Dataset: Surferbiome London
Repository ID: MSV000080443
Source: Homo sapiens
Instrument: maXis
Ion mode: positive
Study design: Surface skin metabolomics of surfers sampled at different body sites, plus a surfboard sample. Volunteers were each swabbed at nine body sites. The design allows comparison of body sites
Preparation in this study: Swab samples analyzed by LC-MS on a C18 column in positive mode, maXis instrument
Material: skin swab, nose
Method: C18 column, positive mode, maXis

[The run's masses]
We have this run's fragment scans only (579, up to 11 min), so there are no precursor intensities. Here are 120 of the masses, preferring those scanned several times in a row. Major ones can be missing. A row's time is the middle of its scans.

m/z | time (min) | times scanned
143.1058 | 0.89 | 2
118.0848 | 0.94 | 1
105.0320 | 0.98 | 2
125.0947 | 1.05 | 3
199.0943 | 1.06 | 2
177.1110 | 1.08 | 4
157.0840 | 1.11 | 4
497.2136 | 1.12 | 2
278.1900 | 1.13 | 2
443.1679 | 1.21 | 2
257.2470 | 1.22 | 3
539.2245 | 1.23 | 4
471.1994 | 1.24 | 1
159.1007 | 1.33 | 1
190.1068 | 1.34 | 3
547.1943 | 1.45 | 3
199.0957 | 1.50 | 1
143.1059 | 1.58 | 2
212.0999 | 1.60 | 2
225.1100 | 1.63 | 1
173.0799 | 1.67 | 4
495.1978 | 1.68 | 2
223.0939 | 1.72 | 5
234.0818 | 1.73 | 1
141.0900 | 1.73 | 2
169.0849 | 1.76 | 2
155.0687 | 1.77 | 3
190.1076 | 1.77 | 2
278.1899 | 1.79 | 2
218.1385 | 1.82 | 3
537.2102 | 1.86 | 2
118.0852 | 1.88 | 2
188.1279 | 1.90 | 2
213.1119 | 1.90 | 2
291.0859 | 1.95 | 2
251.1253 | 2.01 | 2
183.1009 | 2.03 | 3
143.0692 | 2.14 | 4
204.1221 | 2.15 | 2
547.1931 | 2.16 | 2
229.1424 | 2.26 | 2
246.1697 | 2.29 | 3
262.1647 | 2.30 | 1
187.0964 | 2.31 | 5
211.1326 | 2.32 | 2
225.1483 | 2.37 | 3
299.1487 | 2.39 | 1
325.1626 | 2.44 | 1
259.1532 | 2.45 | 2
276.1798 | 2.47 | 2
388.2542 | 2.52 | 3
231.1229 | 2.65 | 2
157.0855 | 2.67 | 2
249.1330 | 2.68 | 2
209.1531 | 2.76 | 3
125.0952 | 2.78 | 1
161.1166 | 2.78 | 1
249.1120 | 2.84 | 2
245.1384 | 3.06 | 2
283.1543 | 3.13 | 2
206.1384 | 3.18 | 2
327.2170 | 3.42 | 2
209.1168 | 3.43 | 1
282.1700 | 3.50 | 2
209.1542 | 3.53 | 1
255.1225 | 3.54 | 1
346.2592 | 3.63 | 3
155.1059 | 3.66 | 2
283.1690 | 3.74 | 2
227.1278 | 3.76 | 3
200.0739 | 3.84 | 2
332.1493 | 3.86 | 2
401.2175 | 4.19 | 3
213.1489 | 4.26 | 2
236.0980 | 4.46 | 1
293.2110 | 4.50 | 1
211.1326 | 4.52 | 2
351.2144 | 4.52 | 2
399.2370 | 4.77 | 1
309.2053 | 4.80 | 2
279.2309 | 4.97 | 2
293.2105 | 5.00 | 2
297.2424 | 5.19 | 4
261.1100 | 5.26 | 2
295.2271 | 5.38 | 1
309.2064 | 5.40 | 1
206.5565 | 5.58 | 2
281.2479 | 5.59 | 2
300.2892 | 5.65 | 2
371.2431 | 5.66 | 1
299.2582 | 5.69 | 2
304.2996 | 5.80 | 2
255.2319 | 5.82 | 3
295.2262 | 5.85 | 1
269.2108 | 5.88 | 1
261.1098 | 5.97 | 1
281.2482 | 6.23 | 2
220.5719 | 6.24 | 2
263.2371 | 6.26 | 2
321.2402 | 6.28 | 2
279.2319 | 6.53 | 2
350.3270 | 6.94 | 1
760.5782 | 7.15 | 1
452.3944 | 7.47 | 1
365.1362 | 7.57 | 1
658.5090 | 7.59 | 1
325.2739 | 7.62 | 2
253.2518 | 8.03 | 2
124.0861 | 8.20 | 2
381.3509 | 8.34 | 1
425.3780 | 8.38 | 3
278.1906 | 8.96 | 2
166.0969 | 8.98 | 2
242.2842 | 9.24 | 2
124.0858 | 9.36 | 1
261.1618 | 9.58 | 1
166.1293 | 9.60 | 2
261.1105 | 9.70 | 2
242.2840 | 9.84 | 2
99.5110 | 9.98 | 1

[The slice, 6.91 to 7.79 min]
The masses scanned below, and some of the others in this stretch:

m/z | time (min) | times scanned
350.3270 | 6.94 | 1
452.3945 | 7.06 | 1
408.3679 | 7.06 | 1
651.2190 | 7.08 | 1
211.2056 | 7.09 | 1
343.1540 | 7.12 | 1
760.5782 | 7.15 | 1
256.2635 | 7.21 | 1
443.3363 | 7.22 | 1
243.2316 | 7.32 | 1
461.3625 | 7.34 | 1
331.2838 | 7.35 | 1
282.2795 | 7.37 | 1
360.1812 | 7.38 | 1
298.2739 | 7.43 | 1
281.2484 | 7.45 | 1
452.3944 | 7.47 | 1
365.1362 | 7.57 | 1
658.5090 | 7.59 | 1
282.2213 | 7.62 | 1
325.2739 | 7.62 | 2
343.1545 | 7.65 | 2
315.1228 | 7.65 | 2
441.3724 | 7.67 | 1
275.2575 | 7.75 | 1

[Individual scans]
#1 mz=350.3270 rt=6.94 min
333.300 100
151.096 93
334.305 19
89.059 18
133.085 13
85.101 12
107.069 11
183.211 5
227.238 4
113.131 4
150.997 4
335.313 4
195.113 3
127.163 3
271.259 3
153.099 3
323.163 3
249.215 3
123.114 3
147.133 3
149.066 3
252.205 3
Likely formula C19H40O4 ([M+NH4]+, ion C19H44NO4+). Class: Organooxygen compounds.
Structure candidates for C19H40O4 [M+NH4]+, most likely first: 2-[2-(2-tridecoxyethoxy)ethoxy]ethanol, CCCCCCCCCCCCCOCCOCCOCCO 50%; not listed 50%
Assigned peaks: m/z 85.101 C6H13+; m/z 107.069 C4H11O3+; m/z 151.096 C6H15O4+; m/z 183.211 C13H27+; m/z 333.300 C19H41O4+ (NH3 lost)

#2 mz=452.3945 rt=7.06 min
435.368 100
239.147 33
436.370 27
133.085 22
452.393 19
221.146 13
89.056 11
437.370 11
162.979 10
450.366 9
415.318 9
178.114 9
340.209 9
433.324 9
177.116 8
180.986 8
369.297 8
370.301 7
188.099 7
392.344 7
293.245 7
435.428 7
Likely formula C24H50O6 ([M+NH4]+, ion C24H54NO6+). A better scan would help confirm this.
Structure candidates for C24H50O6 [M+NH4]+, most likely first: CCCCCCCCCCCCCCOCCOCCOCCOCCOCCO 27%; not listed 73%
Assigned peaks: m/z 239.147 C10H23O6+; m/z 435.368 C24H51O6+ (NH3 lost); m/z 452.393 precursor

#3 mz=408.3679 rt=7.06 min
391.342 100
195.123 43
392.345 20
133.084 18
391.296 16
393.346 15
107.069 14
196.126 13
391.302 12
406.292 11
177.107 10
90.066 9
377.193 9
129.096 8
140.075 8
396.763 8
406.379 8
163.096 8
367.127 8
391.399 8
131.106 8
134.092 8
Tentative composition C22H50NO5+. A better scan would help confirm this.

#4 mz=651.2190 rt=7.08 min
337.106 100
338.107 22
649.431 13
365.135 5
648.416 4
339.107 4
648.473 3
Ion formula C36H36NaO10+; adduct and structure open.
Assigned peaks: m/z 337.106 C20H17O5+

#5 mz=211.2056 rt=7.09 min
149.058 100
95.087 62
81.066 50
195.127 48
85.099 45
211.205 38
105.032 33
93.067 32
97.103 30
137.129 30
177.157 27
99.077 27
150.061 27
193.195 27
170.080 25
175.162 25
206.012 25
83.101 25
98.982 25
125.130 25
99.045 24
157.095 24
Tentative composition C14H27O+. Much of the strong signal is not assigned to this ion.

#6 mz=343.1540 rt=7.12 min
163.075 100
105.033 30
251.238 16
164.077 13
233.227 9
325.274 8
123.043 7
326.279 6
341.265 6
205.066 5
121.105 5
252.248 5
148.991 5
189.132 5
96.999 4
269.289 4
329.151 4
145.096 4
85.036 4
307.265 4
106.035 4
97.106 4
Tentatively Di(propylene glycol) dibenzoate, CC(COCC(C)OC(=O)c1ccccc1)OC(=O)c1ccccc1 (C20H22O5, [M+H]+). Class: Benzene and substituted derivatives.
Structure candidates for C20H22O5 [M+H]+, most likely first: Di(propylene glycol) dibenzoate, CC(COCC(C)OC(=O)c1ccccc1)OC(=O)c1ccccc1 54%; 2-(2-benzoyloxypropoxy)propyl benzoate, CC(COC(=O)c1ccccc1)OCC(C)OC(=O)c1ccccc1 10%; 3-(3-benzoyloxypropoxy)propyl benzoate, O=C(OCCCOCCCOC(=O)c1ccccc1)c1ccccc1 7%; not listed 29%
Assigned peaks: m/z 105.033 C7H5O+; m/z 123.043 C7H7O2+; m/z 163.075 C10H11O2+

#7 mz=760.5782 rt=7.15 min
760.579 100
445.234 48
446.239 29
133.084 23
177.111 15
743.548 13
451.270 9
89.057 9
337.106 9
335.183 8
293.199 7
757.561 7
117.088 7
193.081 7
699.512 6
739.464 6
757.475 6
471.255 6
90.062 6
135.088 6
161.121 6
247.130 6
Tentative composition C38H82NO13+. The call may need more than this one scan.

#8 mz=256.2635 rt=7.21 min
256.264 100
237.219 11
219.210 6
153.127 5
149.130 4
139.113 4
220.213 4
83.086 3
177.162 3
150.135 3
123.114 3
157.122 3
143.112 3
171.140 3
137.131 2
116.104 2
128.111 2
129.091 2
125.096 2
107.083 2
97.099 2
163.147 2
Tentative composition C16H34NO+.

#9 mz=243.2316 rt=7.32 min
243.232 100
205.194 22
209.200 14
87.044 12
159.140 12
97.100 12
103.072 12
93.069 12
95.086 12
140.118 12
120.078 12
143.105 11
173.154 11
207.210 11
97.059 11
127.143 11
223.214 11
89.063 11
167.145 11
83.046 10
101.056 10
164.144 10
Tentative composition C15H31O2+.

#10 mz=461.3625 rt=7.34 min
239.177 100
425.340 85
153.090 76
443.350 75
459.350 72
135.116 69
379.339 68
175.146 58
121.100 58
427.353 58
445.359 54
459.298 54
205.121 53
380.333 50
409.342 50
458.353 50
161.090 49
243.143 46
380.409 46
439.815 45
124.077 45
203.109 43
Ion formula C29H49O4+; adduct and structure open. Much of the strong signal is not assigned to this ion.

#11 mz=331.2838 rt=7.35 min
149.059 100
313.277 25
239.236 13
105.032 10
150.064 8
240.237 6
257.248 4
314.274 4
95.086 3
Tentative composition C19H39O4+. This ion alone may not settle the call.

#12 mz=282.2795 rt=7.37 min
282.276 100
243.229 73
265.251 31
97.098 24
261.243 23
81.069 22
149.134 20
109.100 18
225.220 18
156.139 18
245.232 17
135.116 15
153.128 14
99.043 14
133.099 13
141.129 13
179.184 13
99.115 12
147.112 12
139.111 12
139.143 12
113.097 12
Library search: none. No formula scored well. Precursor loses NH3 to 265.251. Fragments with one fitting formula: 139.111 C9H15O+, 113.097 C7H13O+, 109.100 C8H13+, 81.069 C6H9+.

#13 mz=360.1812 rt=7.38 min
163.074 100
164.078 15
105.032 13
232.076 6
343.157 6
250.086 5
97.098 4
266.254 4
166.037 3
[M+NH4]+ of C20H22O5; probably Di(propylene glycol) dibenzoate, CC(COCC(C)OC(=O)c1ccccc1)OC(=O)c1ccccc1 or a near isomer. Class: Benzene and substituted derivatives.
Structure candidates for C20H22O5 [M+NH4]+, most likely first: Di(propylene glycol) dibenzoate, CC(COCC(C)OC(=O)c1ccccc1)OC(=O)c1ccccc1 23%; 2-(2-benzoyloxypropoxy)propyl benzoate, CC(COC(=O)c1ccccc1)OCC(C)OC(=O)c1ccccc1 19%; 2-(1-benzoyloxypropan-2-yloxy)propyl benzoate, CC(COC(=O)c1ccccc1)OC(C)COC(=O)c1ccccc1 9%; 3-(3-benzoyloxypropoxy)propyl benzoate, O=C(OCCCOCCCOC(=O)c1ccccc1)c1ccccc1 6%; not listed 43%
Assigned peaks: m/z 105.032 C7H5O+; m/z 163.074 C10H11O2+

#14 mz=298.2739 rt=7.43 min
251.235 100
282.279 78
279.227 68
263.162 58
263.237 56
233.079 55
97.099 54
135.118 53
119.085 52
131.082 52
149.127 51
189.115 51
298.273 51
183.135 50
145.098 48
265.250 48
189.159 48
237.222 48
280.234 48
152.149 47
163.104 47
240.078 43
Ion formula C18H36NO2+; adduct and structure open. Much of the strong signal is not assigned to this ion.

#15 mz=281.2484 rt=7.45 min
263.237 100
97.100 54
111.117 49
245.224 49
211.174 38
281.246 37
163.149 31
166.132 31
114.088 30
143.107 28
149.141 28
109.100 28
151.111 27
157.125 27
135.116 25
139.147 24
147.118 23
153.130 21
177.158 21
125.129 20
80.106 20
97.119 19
Ion formula C18H33O2+; adduct and structure open.

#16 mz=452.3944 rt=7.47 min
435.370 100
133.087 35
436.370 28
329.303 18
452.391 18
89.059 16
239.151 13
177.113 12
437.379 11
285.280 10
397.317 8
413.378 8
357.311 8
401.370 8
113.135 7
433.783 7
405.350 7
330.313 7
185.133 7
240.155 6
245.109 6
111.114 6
Ion formula C24H54NO6+; adduct and structure open. A better scan would help confirm this.

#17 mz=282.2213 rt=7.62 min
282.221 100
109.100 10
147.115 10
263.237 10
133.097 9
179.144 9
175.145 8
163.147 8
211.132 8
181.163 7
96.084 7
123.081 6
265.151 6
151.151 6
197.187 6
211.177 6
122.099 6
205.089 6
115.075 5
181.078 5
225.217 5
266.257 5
Tentative composition C20H28N+.

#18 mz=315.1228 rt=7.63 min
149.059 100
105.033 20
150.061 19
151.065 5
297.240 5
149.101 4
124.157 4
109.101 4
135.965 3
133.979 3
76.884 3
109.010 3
Likely formula C18H18O5 ([M+H]+, ion C18H19O5+). A better scan would help confirm this.
Structure candidates for C18H18O5 [M+H]+, most likely first: Diethylene glycol dibenzoate, O=C(OCCOCCOC(=O)c1ccccc1)c1ccccc1 17%; not listed 83%
Assigned peaks: m/z 105.033 C7H5O+; m/z 149.059 C9H9O2+

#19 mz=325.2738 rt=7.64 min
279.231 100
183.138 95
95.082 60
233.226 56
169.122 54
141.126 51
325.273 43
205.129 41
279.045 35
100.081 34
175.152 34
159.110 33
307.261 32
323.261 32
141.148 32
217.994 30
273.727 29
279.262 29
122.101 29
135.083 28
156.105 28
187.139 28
Ion formula C20H37O3+; adduct and structure open. Much of the strong signal is not assigned to this ion.

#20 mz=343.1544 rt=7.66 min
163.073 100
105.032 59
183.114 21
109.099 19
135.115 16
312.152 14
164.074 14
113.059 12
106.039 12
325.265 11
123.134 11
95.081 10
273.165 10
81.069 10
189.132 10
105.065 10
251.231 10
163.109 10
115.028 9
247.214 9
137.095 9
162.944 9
Ion formula C20H23O5+; adduct and structure open. Much of the strong signal is not assigned to this ion.

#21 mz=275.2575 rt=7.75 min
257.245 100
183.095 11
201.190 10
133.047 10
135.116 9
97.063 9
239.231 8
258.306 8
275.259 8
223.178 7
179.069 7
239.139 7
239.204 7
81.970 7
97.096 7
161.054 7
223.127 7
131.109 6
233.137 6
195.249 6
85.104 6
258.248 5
Tentative composition C16H35O3+. A better scan would help confirm this.
Assigned peaks: m/z 135.116 C10H15+; m/z 257.245 C16H33O2+ (H2O lost); m/z 275.259 precursor

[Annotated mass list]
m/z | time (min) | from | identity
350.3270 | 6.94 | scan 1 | probably C19H40O4 [M+NH4]+
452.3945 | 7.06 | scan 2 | probably C24H50O6 [M+NH4]+
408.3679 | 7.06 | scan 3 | tentatively C22H50NO5+
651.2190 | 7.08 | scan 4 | C36H36NaO10+
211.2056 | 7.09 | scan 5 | tentatively C14H27O+ (the spectrum may be mixed)
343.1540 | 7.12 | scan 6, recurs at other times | tentatively Di(propylene glycol) dibenzoate, C20H22O5 [M+H]+, usually a lab contaminant (perhaps background, or a peak's tail)
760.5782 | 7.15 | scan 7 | tentatively C38H82NO13+
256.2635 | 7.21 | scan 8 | tentatively C16H34NO+
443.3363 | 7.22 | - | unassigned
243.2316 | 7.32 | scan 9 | tentatively C15H31O2+
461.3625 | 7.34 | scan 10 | probably C29H49O4+ (the spectrum may be mixed)
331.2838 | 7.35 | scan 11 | tentatively C19H39O4+
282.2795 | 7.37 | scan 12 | unassigned
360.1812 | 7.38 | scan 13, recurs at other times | likely Di(propylene glycol) dibenzoate or an isomer, C20H22O5 [M+NH4]+, usually a lab contaminant (perhaps background, or a peak's tail)
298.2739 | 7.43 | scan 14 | probably C18H36NO2+ (the spectrum may be mixed)
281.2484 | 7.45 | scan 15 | probably C18H33O2+
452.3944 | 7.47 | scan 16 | probably C24H54NO6+
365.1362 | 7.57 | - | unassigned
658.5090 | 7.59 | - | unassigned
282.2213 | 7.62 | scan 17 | tentatively C20H28N+
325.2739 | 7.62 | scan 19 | probably C20H37O3+ (the spectrum may be mixed)
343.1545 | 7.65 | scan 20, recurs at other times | probably C20H23O5+ (the spectrum may be mixed) (perhaps background, or a peak's tail)
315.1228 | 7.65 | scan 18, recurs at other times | probably C18H18O5 [M+H]+ (perhaps background, or a peak's tail)
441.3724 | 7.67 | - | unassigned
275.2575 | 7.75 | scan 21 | tentatively C16H35O3+